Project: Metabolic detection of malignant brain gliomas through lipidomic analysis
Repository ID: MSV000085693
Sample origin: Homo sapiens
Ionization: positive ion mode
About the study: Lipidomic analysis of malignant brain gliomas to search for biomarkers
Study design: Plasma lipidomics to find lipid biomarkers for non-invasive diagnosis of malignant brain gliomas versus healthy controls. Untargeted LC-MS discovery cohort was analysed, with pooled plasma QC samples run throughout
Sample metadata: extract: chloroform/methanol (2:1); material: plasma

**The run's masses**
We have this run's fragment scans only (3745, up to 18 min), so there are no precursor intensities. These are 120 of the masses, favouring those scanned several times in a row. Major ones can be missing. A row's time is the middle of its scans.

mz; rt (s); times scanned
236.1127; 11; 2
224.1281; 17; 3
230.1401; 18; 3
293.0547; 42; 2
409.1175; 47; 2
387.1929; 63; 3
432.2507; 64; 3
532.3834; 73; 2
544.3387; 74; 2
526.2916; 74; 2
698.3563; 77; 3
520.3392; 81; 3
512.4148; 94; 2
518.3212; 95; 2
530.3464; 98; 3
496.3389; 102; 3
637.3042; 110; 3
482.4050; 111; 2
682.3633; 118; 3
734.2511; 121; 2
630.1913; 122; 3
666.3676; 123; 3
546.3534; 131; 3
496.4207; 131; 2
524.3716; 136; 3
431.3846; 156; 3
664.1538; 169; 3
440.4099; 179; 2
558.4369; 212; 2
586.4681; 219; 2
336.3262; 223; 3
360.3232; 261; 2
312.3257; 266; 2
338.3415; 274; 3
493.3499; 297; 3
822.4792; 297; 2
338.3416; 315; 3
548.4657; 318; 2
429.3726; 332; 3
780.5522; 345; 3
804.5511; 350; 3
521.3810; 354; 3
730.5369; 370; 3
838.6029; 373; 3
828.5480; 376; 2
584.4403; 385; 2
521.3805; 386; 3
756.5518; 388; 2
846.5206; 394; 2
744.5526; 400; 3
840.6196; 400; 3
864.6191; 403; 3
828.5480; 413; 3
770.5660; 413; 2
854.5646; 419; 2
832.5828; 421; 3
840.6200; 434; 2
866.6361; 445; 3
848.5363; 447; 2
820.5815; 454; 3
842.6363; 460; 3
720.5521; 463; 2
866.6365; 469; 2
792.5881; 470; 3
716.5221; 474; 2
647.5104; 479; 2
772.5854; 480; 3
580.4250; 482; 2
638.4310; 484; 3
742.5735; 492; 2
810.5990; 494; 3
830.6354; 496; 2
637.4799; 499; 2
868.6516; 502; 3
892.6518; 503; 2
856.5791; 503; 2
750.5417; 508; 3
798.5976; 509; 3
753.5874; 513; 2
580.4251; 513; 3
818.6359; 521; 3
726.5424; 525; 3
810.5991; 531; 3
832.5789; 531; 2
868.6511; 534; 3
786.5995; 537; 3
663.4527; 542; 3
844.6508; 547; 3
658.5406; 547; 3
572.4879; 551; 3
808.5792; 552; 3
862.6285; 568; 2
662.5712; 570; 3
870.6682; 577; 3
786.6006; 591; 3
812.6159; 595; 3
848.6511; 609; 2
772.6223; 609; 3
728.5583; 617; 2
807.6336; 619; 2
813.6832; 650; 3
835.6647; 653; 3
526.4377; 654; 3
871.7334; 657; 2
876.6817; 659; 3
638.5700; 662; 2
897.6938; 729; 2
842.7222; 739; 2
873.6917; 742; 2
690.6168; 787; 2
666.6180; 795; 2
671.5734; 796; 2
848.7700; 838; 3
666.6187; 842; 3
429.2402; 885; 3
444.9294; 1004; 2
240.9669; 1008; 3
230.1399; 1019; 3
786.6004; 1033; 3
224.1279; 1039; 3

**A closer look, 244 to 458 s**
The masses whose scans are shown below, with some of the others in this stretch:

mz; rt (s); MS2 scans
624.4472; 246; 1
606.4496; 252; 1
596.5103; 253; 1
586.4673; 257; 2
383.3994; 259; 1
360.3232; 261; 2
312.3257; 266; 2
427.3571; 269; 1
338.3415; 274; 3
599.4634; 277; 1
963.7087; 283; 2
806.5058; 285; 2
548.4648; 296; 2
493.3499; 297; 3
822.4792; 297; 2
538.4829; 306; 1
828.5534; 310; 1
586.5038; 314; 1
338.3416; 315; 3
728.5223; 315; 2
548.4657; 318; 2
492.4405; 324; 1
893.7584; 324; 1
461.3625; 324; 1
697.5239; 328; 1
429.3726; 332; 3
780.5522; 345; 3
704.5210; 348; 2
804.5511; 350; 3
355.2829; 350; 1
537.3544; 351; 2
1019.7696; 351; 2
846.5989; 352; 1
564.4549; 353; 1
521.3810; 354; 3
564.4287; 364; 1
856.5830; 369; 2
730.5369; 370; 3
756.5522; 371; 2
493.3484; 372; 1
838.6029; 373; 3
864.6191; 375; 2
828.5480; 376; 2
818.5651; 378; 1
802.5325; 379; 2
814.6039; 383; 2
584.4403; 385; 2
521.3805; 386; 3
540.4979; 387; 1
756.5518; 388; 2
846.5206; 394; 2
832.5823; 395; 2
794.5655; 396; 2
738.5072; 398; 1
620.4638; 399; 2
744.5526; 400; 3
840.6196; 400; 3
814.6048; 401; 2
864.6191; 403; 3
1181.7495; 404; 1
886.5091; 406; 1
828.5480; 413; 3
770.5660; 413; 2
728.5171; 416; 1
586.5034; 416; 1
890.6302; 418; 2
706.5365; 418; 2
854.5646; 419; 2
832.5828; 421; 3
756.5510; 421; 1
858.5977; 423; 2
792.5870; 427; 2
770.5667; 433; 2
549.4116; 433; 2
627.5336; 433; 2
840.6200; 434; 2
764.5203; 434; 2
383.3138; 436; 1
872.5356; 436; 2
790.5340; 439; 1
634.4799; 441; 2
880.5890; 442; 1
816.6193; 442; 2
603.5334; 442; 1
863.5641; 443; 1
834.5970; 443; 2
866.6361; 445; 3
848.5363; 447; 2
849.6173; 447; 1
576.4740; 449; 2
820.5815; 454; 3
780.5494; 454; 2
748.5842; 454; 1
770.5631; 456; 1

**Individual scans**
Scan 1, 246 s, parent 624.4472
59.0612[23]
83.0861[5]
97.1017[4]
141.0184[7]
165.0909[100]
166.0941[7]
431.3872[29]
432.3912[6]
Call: Ion C35H62NO8+, likely [M+NH4]+ of C35H58O8; structure open. Estimated probability 0.98.
Peaks: 165.0909 C10H13O2+; 141.0184 C6H5O4+; 97.1017 C7H13+; 83.0861 C6H11+
Structure candidates for C35H58O8 [M+NH4]+, most likely first: Cc1c(C)c2c(c(C)c1OC1OC(C(=O)O)C(O)C(O)C1O)CCC(C)(CCCC(C)CCCC(C)CCCC(C)C)O2 (in silico) 0.21; not listed 0.79

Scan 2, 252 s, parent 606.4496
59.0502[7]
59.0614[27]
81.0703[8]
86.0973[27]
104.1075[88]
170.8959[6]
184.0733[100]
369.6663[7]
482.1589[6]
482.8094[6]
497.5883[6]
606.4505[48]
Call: LPC 24:1, C32H64NO7P, [M+H]+; lysophosphatidylcholine by its class-specific fragments.
Peaks: 606.4505 C32H65NO7P+ (precursor); 184.0733 C5H15NO4P+; 104.1075 C5H14NO+; 86.0973 C5H12N+; 81.0703 C6H9+; 59.0502 C3H7O+

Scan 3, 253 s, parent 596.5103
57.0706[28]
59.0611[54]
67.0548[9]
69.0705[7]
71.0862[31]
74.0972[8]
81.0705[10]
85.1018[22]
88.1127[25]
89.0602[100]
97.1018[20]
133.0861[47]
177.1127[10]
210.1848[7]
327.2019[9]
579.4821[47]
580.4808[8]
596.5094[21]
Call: The ion is C32H70NO8+. Estimated probability 0.99.
Peaks: 596.5094 C32H70NO8+ (precursor); 580.4808 C31H66NO8+ loss of CH4; 579.4821 C32H67O8+ loss of NH3; 327.2019 C14H31O8+; 210.1848 C13H24NO+; 97.1018 C7H13+; 85.1018 C6H13+; 81.0705 C6H9+; 71.0862 C5H11+; 69.0705 C5H9+; 67.0548 C5H7+; 57.0706 C4H9+

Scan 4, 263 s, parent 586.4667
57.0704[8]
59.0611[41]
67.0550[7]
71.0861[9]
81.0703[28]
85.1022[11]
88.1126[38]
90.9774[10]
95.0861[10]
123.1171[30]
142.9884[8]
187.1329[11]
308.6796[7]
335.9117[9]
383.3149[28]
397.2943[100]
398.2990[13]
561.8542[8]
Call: The ion is C33H64NO7+. Estimated probability 0.98. Likely class: Glycerolipids.
Peaks: 397.2943 C23H41O5+; 383.3149 C23H43O4+; 187.1329 C10H19O3+; 123.1171 C9H15+; 95.0861 C7H11+; 85.1022 C6H13+; 81.0703 C6H9+; 71.0861 C5H11+; 67.0550 C5H7+; 57.0704 C4H9+

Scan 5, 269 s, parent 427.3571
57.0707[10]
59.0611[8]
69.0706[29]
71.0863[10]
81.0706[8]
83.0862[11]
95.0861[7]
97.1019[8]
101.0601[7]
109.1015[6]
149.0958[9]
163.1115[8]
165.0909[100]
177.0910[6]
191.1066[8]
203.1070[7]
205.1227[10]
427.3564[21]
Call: Ion C29H47O2+, likely [M+H]+ of C29H46O2; structure open. Estimated probability 0.83.
Peaks: 427.3564 C29H47O2+ (precursor); 205.1227 C13H17O2+; 203.1070 C13H15O2+; 191.1066 C12H15O2+; 177.0910 C11H13O2+; 165.0909 C10H13O2+; 163.1115 C11H15O+; 149.0958 C10H13O+; 109.1015 C8H13+; 101.0601 C5H9O2+; 97.1019 C7H13+; 95.0861 C7H11+; 83.0862 C6H11+; 81.0706 C6H9+; 71.0863 C5H11+; 69.0706 C5H9+; 57.0707 C4H9+
Structure candidates for C29H46O2 [M+H]+, most likely first: CC(C)=CCCC(C)=CCCC(C)CCCC1(C)CCc2c(C)c(O)c(C)c(C)c2O1 0.49; not listed 0.51

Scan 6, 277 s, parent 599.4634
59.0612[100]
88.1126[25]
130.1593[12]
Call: Tentative formulas, best first: C33H63N2O7+, score 0.21. By mass alone: 130.1593 C8H20N+, 88.1126 C5H14N+, 59.0612 C2H7N2+.

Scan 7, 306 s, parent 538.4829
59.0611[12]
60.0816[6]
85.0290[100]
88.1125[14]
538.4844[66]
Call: The ion is C33H64NO4+. Estimated probability 0.99.
Peaks: 538.4844 C33H64NO4+ (precursor); 88.1125 C5H14N+; 85.0290 C4H5O2+; 60.0816 C3H10N+

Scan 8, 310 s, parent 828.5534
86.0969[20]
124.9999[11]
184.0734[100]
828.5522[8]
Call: Fragments are those of a phosphatidylcholine. Mass fits PC 40:9, C48H78NO8P, as [M+H]+. Sum composition; the individual chains are not resolved.
Peaks: 828.5522 C48H79NO8P+ (precursor); 184.0734 C5H15NO4P+; 124.9999 C2H6O4P+; 86.0969 C5H12N+

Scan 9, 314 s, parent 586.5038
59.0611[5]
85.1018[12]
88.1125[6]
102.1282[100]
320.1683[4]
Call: By mass alone: 102.1282 C6H16N+, 88.1125 C5H14N+, 85.1018 C6H13+, 59.0611 C2H7N2+.

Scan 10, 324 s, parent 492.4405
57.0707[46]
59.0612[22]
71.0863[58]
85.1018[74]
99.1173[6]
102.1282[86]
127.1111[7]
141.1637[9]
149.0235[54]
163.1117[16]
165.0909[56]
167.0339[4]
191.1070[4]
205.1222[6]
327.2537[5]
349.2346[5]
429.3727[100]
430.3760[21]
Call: The ion is C31H58NO3+. Estimated probability 0.95.
Peaks: 429.3727 C29H49O2+; 205.1222 C13H17O2+; 191.1070 C12H15O2+; 165.0909 C10H13O2+; 163.1117 C11H15O+; 141.1637 C10H21+; 99.1173 C7H15+; 85.1018 C6H13+; 71.0863 C5H11+; 57.0707 C4H9+

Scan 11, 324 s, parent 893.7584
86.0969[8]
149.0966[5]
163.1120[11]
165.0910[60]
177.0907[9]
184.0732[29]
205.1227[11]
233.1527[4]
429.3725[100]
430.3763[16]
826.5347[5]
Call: The ion is C58H101O6+. Estimated probability 0.97.
Peaks: 429.3725 C29H49O2+; 205.1227 C13H17O2+; 177.0907 C11H13O2+; 165.0910 C10H13O2+; 163.1120 C11H15O+; 149.0966 C10H13O+

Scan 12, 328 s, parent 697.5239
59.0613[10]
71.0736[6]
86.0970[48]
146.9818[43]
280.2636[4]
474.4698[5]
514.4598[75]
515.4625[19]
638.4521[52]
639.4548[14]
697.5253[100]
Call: The ion is C37H75N2NaO6P+. Estimated probability 0.99.
Peaks: 697.5253 C37H75N2NaO6P+ (precursor); 638.4521 C34H66NNaO6P+ loss of C3H9N; 514.4598 C32H61NNaO2+; 474.4698 C32H60NO+; 146.9818 C2H5NaO4P+; 86.0970 C5H12N+; 59.0613 C2H7N2+

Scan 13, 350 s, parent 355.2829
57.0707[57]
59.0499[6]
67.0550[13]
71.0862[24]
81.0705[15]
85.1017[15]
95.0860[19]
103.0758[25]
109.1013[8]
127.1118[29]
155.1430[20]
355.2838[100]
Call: The ion is C21H39O4+. May be an in-source fragment. Estimated probability 0.98.
Peaks: 355.2838 C21H39O4+ (precursor); 155.1430 C10H19O+; 127.1118 C8H15O+; 109.1013 C8H13+; 103.0758 C5H11O2+; 95.0860 C7H11+; 85.1017 C6H13+; 81.0705 C6H9+; 71.0862 C5H11+; 67.0550 C5H7+; 59.0499 C3H7O+; 57.0707 C4H9+

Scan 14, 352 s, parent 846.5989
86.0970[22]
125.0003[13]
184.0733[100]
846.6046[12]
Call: Tentative composition C49H85NO8P+. Estimated probability 0.82.
Peaks: 846.6046 C49H85NO8P+ (precursor); 184.0733 C5H15NO4P+; 125.0003 C2H6O4P+; 86.0970 C5H12N+

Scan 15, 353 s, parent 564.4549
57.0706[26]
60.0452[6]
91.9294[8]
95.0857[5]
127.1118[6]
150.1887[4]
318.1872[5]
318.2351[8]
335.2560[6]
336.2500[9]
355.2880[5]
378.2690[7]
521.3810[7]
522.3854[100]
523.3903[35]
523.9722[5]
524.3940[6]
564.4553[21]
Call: By mass alone: 95.0857 C7H11+, 60.0452 C2H6NO+, 57.0706 C4H9+.

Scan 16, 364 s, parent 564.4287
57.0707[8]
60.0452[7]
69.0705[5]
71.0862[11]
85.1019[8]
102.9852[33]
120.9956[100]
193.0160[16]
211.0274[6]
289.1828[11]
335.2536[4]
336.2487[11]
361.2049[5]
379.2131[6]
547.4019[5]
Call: Ion C30H62NO6S+, likely [M+NH4]+ of C30H58O6S; structure open. Estimated probability 0.96.
Peaks: 547.4019 C30H59O6S+ loss of NH3; 289.1828 C15H29O3S+; 211.0274 C6H11O6S+; 120.9956 C3H5O3S+; 102.9852 C3H3O2S+; 85.1019 C6H13+; 71.0862 C5H11+; 69.0705 C5H9+; 57.0707 C4H9+
Structure candidates for C30H58O6S [M+NH4]+, most likely first: Propanoic acid, 3,3'-sulfonylbis-, didodecyl ester, CCCCCCCCCCCCOC(=O)CCS(=O)(=O)CCC(=O)OCCCCCCCCCCCC 0.50; CC(C)CCCCCCCCCOC(=O)CCS(=O)(=O)CCC(=O)OCCCCCCCCCC(C)C (in silico) 0.04; not listed 0.46

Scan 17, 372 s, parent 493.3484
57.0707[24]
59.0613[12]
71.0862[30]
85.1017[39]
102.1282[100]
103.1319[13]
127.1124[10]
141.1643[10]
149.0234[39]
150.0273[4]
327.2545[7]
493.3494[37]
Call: The ion is C27H50NaO6+. Estimated probability 0.99.
Peaks: 493.3494 C27H50NaO6+ (precursor); 327.2545 C19H35O4+; 149.0234 C8H5O3+; 141.1643 C10H21+; 127.1124 C8H15O+; 85.1017 C6H13+; 71.0862 C5H11+; 57.0707 C4H9+

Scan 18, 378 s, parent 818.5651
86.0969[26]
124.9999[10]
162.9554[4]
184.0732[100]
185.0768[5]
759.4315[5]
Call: The ion is C47H81NO8P+. Estimated probability 0.94.
Peaks: 184.0732 C5H15NO4P+; 124.9999 C2H6O4P+; 86.0969 C5H12N+

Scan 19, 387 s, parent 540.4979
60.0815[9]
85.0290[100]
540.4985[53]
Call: The ion is C33H66NO4+. Estimated probability 1.00.
Peaks: 540.4985 C33H66NO4+ (precursor); 85.0290 C4H5O2+; 60.0815 C3H10N+

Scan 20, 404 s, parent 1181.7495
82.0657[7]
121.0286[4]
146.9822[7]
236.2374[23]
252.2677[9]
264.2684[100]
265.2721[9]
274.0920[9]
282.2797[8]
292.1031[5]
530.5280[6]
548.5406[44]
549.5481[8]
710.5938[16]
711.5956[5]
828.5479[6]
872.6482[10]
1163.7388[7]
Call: Ion C59H109N2O21+, likely [M+H]+ of C59H108N2O21; structure open. Estimated probability 0.93.
Peaks: 1163.7388 C59H107N2O20+ loss of H2O; 872.6482 C48H90NO12+; 828.5479 C44H78NO13+; 710.5938 C42H80NO7+; 292.1031 C11H18NO8+; 282.2797 C18H36NO+; 274.0920 C11H16NO7+; 264.2684 C18H34N+; 236.2374 C16H30N+; 121.0286 C7H5O2+; 82.0657 C5H8N+
Structure candidates for C59H108N2O21 [M+H]+, most likely first: GM3 d18:1/18:0, CCCCCCCCCCCCCC=CC(O)C(COC1OC(CO)C(OC2OC(CO)C(O)C(OC3(C(=O)O)CC(O)C(NC(C)=O)C(C(O)C(O)CO)O3)C2O)C(O)C1O)NC(=O)CCCCCCCCCCCCCCCCC 0.50; CCCCCCCCCCCCCC=CC(O)C(COC1OC(CO)C(OC2OC(COC3(C(=O)O)CC(O)C(NC(C)=O)C(C(O)C(O)CO)O3)C(O)C(O)C2O)C(O)C1O)NC(=O)CCCCCCCCCCCCCCCCC 0.09; CCCCCCCCCCCCCC=CC(O)C(COC1OC(CO)C(OC2OC(CO)C(O)C(OC3C(C(=O)O)OC(C(O)C(O)CO)C(NC(C)=O)C3O)C2O)C(O)C1O)NC(=O)CCCCCCCCCCCCCCCCC 0.08; not listed 0.33

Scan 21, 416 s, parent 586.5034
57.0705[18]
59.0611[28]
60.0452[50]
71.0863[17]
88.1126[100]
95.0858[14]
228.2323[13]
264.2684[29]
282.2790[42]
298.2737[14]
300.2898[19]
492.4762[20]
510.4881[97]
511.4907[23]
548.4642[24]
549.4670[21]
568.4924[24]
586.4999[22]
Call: Ion C34H68NO6+, likely [M+H]+ of C34H67NO6; structure open. Estimated probability 0.98.
Peaks: 586.4999 C34H68NO6+ (precursor); 568.4924 C34H66NO5+ loss of H2O; 510.4881 C32H64NO3+ loss of C2H4O3; 300.2898 C18H38NO2+; 298.2737 C18H36NO2+; 282.2790 C18H36NO+; 264.2684 C18H34N+; 228.2323 C14H30NO+; 95.0858 C7H11+; 88.1126 C5H14N+; 71.0863 C5H11+; 60.0452 C2H6NO+; 57.0705 C4H9+

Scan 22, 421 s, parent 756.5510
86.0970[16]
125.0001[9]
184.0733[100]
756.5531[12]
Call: [M+H]+ of PC 34:3, C42H78NO8P. Estimated probability 0.97.
Peaks: 756.5531 C42H79NO8P+ (precursor); 184.0733 C5H15NO4P+; 125.0001 C2H6O4P+; 86.0970 C5H12N+

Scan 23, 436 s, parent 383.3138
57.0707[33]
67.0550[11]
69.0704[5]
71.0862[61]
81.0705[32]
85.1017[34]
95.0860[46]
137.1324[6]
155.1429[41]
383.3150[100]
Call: The ion is C23H43O4+. Estimated probability 1.00. Likely class: Glycerolipids. May be an in-source fragment.
Peaks: 383.3150 C23H43O4+ (precursor); 155.1429 C10H19O+; 137.1324 C10H17+; 95.0860 C7H11+; 85.1017 C6H13+; 81.0705 C6H9+; 71.0862 C5H11+; 69.0704 C5H9+; 67.0550 C5H7+; 57.0707 C4H9+

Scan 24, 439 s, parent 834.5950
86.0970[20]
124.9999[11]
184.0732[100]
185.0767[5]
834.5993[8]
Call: phosphatidylcholine; PC 40:6; C48H84NO8P; [M+H]+.
Peaks: 834.5993 C48H85NO8P+ (precursor); 184.0732 C5H15NO4P+; 124.9999 C2H6O4P+; 86.0970 C5H12N+

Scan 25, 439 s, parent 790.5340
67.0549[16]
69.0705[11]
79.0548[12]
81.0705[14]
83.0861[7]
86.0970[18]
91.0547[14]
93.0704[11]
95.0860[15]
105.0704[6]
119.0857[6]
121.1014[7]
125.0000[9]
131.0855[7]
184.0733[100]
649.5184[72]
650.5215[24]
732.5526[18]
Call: The ion is C45H77NO8P+. Estimated probability 0.96. Likely class: Glycerophospholipids.
Peaks: 184.0733 C5H15NO4P+; 131.0855 C10H11+; 125.0000 C2H6O4P+; 121.1014 C9H13+; 119.0857 C9H11+; 105.0704 C8H9+; 95.0860 C7H11+; 93.0704 C7H9+; 91.0547 C7H7+; 86.0970 C5H12N+; 83.0861 C6H11+; 81.0705 C6H9+; 79.0548 C6H7+; 69.0705 C5H9+; 67.0549 C5H7+

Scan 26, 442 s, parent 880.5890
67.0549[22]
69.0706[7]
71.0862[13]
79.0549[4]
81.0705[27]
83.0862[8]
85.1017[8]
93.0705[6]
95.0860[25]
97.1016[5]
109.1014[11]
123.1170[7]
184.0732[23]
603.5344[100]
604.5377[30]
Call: The ion is C45H87NO13P+. Estimated probability 0.98.
Peaks: 603.5344 C39H71O4+; 184.0732 C5H15NO4P+; 123.1170 C9H15+; 109.1014 C8H13+; 97.1016 C7H13+; 95.0860 C7H11+; 93.0705 C7H9+; 85.1017 C6H13+; 83.0862 C6H11+; 81.0705 C6H9+; 79.0549 C6H7+; 71.0862 C5H11+; 69.0706 C5H9+; 67.0549 C5H7+

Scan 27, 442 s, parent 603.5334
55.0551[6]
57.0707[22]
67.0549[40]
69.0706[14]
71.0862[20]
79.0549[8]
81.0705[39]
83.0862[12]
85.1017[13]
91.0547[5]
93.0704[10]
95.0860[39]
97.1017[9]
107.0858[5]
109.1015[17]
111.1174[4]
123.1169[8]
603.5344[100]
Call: Ion C39H71O4+, likely [M+H-H2O]+ of C39H72O5; structure open. Estimated probability 0.90.
Peaks: 603.5344 C39H71O4+ (precursor); 123.1169 C9H15+; 111.1174 C8H15+; 109.1015 C8H13+; 107.0858 C8H11+; 97.1017 C7H13+; 95.0860 C7H11+; 93.0704 C7H9+; 91.0547 C7H7+; 85.1017 C6H13+; 83.0862 C6H11+; 81.0705 C6H9+; 79.0549 C6H7+; 71.0862 C5H11+; 69.0706 C5H9+; 67.0549 C5H7+; 57.0707 C4H9+; 55.0551 C4H7+

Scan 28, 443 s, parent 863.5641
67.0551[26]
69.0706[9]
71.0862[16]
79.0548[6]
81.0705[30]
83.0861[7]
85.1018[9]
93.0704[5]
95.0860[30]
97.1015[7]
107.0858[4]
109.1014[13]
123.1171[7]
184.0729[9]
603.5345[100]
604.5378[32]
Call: Ion C45H84O13P+, likely [M+H]+ of C45H83O13P; structure open. Estimated probability 0.95.
Peaks: 603.5345 C39H71O4+; 123.1171 C9H15+; 109.1014 C8H13+; 107.0858 C8H11+; 97.1015 C7H13+; 95.0860 C7H11+; 93.0704 C7H9+; 85.1018 C6H13+; 83.0861 C6H11+; 81.0705 C6H9+; 79.0548 C6H7+; 71.0862 C5H11+; 69.0706 C5H9+; 67.0551 C5H7+

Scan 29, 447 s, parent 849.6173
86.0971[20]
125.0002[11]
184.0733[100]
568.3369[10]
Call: Tentative composition C49H87NO8P+.

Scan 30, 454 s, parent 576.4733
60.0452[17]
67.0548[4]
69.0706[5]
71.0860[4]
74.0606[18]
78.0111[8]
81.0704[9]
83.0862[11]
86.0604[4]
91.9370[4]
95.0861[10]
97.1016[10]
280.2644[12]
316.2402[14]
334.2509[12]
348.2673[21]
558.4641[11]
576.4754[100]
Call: Formula only (level 4): C32H66NO5P, [M+H]+.
Peaks: 576.4754 C32H67NO5P+ (precursor); 558.4641 C32H65NO4P+ loss of H2O; 348.2673 C18H39NO3P+; 334.2509 C17H37NO3P+; 280.2644 C18H34NO+; 97.1016 C7H13+; 95.0861 C7H11+; 86.0604 C4H8NO+; 83.0862 C6H11+; 81.0704 C6H9+; 74.0606 C3H8NO+; 71.0860 C5H11+; 69.0706 C5H9+; 67.0548 C5H7+; 60.0452 C2H6NO+

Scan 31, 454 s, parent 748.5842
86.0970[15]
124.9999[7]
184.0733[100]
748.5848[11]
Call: Lipid: PC 33:0 (C41H82NO8P, [M+H]+).
Peaks: 748.5848 C41H83NO8P+ (precursor); 184.0733 C5H15NO4P+; 124.9999 C2H6O4P+; 86.0970 C5H12N+

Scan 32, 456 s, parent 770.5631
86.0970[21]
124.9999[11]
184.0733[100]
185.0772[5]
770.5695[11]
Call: Elutes with scan 31, and the two masses fit one molecule, C41H82NO8P, as [M+H]+ there and [M+Na]+ here. From this scan alone: Ion C43H81NO8P+, likely [M+H]+ of C43H80NO8P; structure open. Estimated probability 0.98.
Peaks: 770.5695 C43H81NO8P+ (precursor); 184.0733 C5H15NO4P+; 124.9999 C2H6O4P+; 86.0970 C5H12N+

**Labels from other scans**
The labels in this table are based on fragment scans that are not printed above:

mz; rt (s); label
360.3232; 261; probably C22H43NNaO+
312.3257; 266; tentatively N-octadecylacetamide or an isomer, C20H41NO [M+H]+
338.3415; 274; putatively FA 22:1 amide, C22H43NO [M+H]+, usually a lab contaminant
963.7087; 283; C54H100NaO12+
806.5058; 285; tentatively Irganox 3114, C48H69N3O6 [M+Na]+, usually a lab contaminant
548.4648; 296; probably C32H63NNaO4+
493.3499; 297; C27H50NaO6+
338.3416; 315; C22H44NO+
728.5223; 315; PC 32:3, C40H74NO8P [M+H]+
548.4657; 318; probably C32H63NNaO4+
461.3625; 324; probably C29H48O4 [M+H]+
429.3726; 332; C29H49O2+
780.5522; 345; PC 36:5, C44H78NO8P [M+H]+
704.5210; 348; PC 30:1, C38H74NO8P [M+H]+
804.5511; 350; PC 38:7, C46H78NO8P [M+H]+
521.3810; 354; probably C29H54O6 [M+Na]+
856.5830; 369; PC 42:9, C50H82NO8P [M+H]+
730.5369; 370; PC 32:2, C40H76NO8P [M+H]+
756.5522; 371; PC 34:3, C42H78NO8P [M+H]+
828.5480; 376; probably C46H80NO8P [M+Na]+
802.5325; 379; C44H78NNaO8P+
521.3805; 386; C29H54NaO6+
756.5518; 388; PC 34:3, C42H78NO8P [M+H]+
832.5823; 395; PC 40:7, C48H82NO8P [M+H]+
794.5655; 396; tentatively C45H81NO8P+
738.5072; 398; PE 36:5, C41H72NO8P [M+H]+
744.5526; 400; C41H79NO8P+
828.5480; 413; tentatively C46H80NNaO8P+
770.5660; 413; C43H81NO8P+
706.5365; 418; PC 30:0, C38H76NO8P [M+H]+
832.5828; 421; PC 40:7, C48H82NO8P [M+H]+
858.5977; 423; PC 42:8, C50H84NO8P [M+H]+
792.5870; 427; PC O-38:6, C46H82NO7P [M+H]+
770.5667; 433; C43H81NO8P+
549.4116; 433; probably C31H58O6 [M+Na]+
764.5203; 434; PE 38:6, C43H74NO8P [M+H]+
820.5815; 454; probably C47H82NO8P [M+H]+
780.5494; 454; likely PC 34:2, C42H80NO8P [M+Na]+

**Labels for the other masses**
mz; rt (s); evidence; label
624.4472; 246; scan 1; probably C35H58O8 [M+NH4]+
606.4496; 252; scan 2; LPC 24:1, C32H64NO7P [M+H]+
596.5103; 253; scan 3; C32H70NO8+
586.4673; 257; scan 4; C33H64NO7+
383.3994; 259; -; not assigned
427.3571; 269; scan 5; probably C29H46O2 [M+H]+
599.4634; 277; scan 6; not assigned
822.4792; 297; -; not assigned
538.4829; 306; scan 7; C33H64NO4+
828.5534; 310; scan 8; PC 40:9, C48H78NO8P [M+H]+
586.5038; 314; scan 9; not assigned
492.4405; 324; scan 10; C31H58NO3+
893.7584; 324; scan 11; C58H101O6+
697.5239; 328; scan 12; C37H75N2NaO6P+
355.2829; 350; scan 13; C21H39O4+
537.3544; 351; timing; probably [M+K]+ of the molecule that gives 521.3810 (C29H54O6)
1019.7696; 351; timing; probably [2M+Na]+ of the molecule that gives 521.3810 (C29H54O6)
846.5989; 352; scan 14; tentatively C49H85NO8P+
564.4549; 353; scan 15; not assigned
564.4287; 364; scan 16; probably C30H58O6S [M+NH4]+
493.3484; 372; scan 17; C27H50NaO6+
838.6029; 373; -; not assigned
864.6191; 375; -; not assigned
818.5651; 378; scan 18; C47H81NO8P+
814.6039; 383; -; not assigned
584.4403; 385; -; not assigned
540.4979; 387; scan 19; C33H66NO4+
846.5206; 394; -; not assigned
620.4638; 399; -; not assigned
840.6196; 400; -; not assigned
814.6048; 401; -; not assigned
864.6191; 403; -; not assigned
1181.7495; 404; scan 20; probably C59H108N2O21 [M+H]+
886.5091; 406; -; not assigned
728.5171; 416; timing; probably [M+Na]+ of the molecule that gives 706.5365 (PC 30:0)
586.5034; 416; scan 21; probably C34H67NO6 [M+H]+
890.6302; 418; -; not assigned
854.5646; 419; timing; probably [M+Na]+ of the molecule that gives 832.5828 (PC 40:7)
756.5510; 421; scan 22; PC 34:3, C42H78NO8P [M+H]+
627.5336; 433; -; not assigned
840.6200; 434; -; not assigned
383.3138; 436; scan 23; C23H43O4+
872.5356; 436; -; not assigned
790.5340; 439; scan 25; C45H77NO8P+
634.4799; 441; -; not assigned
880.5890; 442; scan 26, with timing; probably [M+NH4]+ of the molecule that gives 863.5641 (C45H83O13P)
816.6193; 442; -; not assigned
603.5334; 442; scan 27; probably C39H72O5 [M+H-H2O]+
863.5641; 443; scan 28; probably C45H83O13P [M+H]+
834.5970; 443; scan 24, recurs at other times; PC 40:6, C48H84NO8P [M+H]+ (perhaps background, or a peak's tail)
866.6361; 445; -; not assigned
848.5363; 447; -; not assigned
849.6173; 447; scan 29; perhaps an isotope peak of C49H87NO8P+
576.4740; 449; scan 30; probably C32H66NO5P [M+H]+
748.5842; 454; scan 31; PC 33:0, C41H82NO8P [M+H]+
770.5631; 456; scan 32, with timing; probably C43H80NO8P [M+H]+, though it may just be [M+Na]+ of the molecule that gives 748.5842 (PC 33:0)

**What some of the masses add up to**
- At 354 s, 3 masses probably come from one molecule, C29H54O6: 521.3810 [M+Na]+, 537.3544 [M+K]+ and 1019.7696 [2M+Na]+.
- At 418 s, 2 masses probably come from one molecule, PC 30:0 (C38H76NO8P): 706.5365 [M+H]+ and 728.5171 [M+Na]+.
- At 421 s, 2 masses probably come from one molecule, PC 40:7 (C48H82NO8P): 832.5828 [M+H]+ and 854.5646 [M+Na]+.
- At 443 s, 2 masses probably come from one molecule, C45H83O13P: 863.5641 [M+H]+ and 880.5890 [M+NH4]+.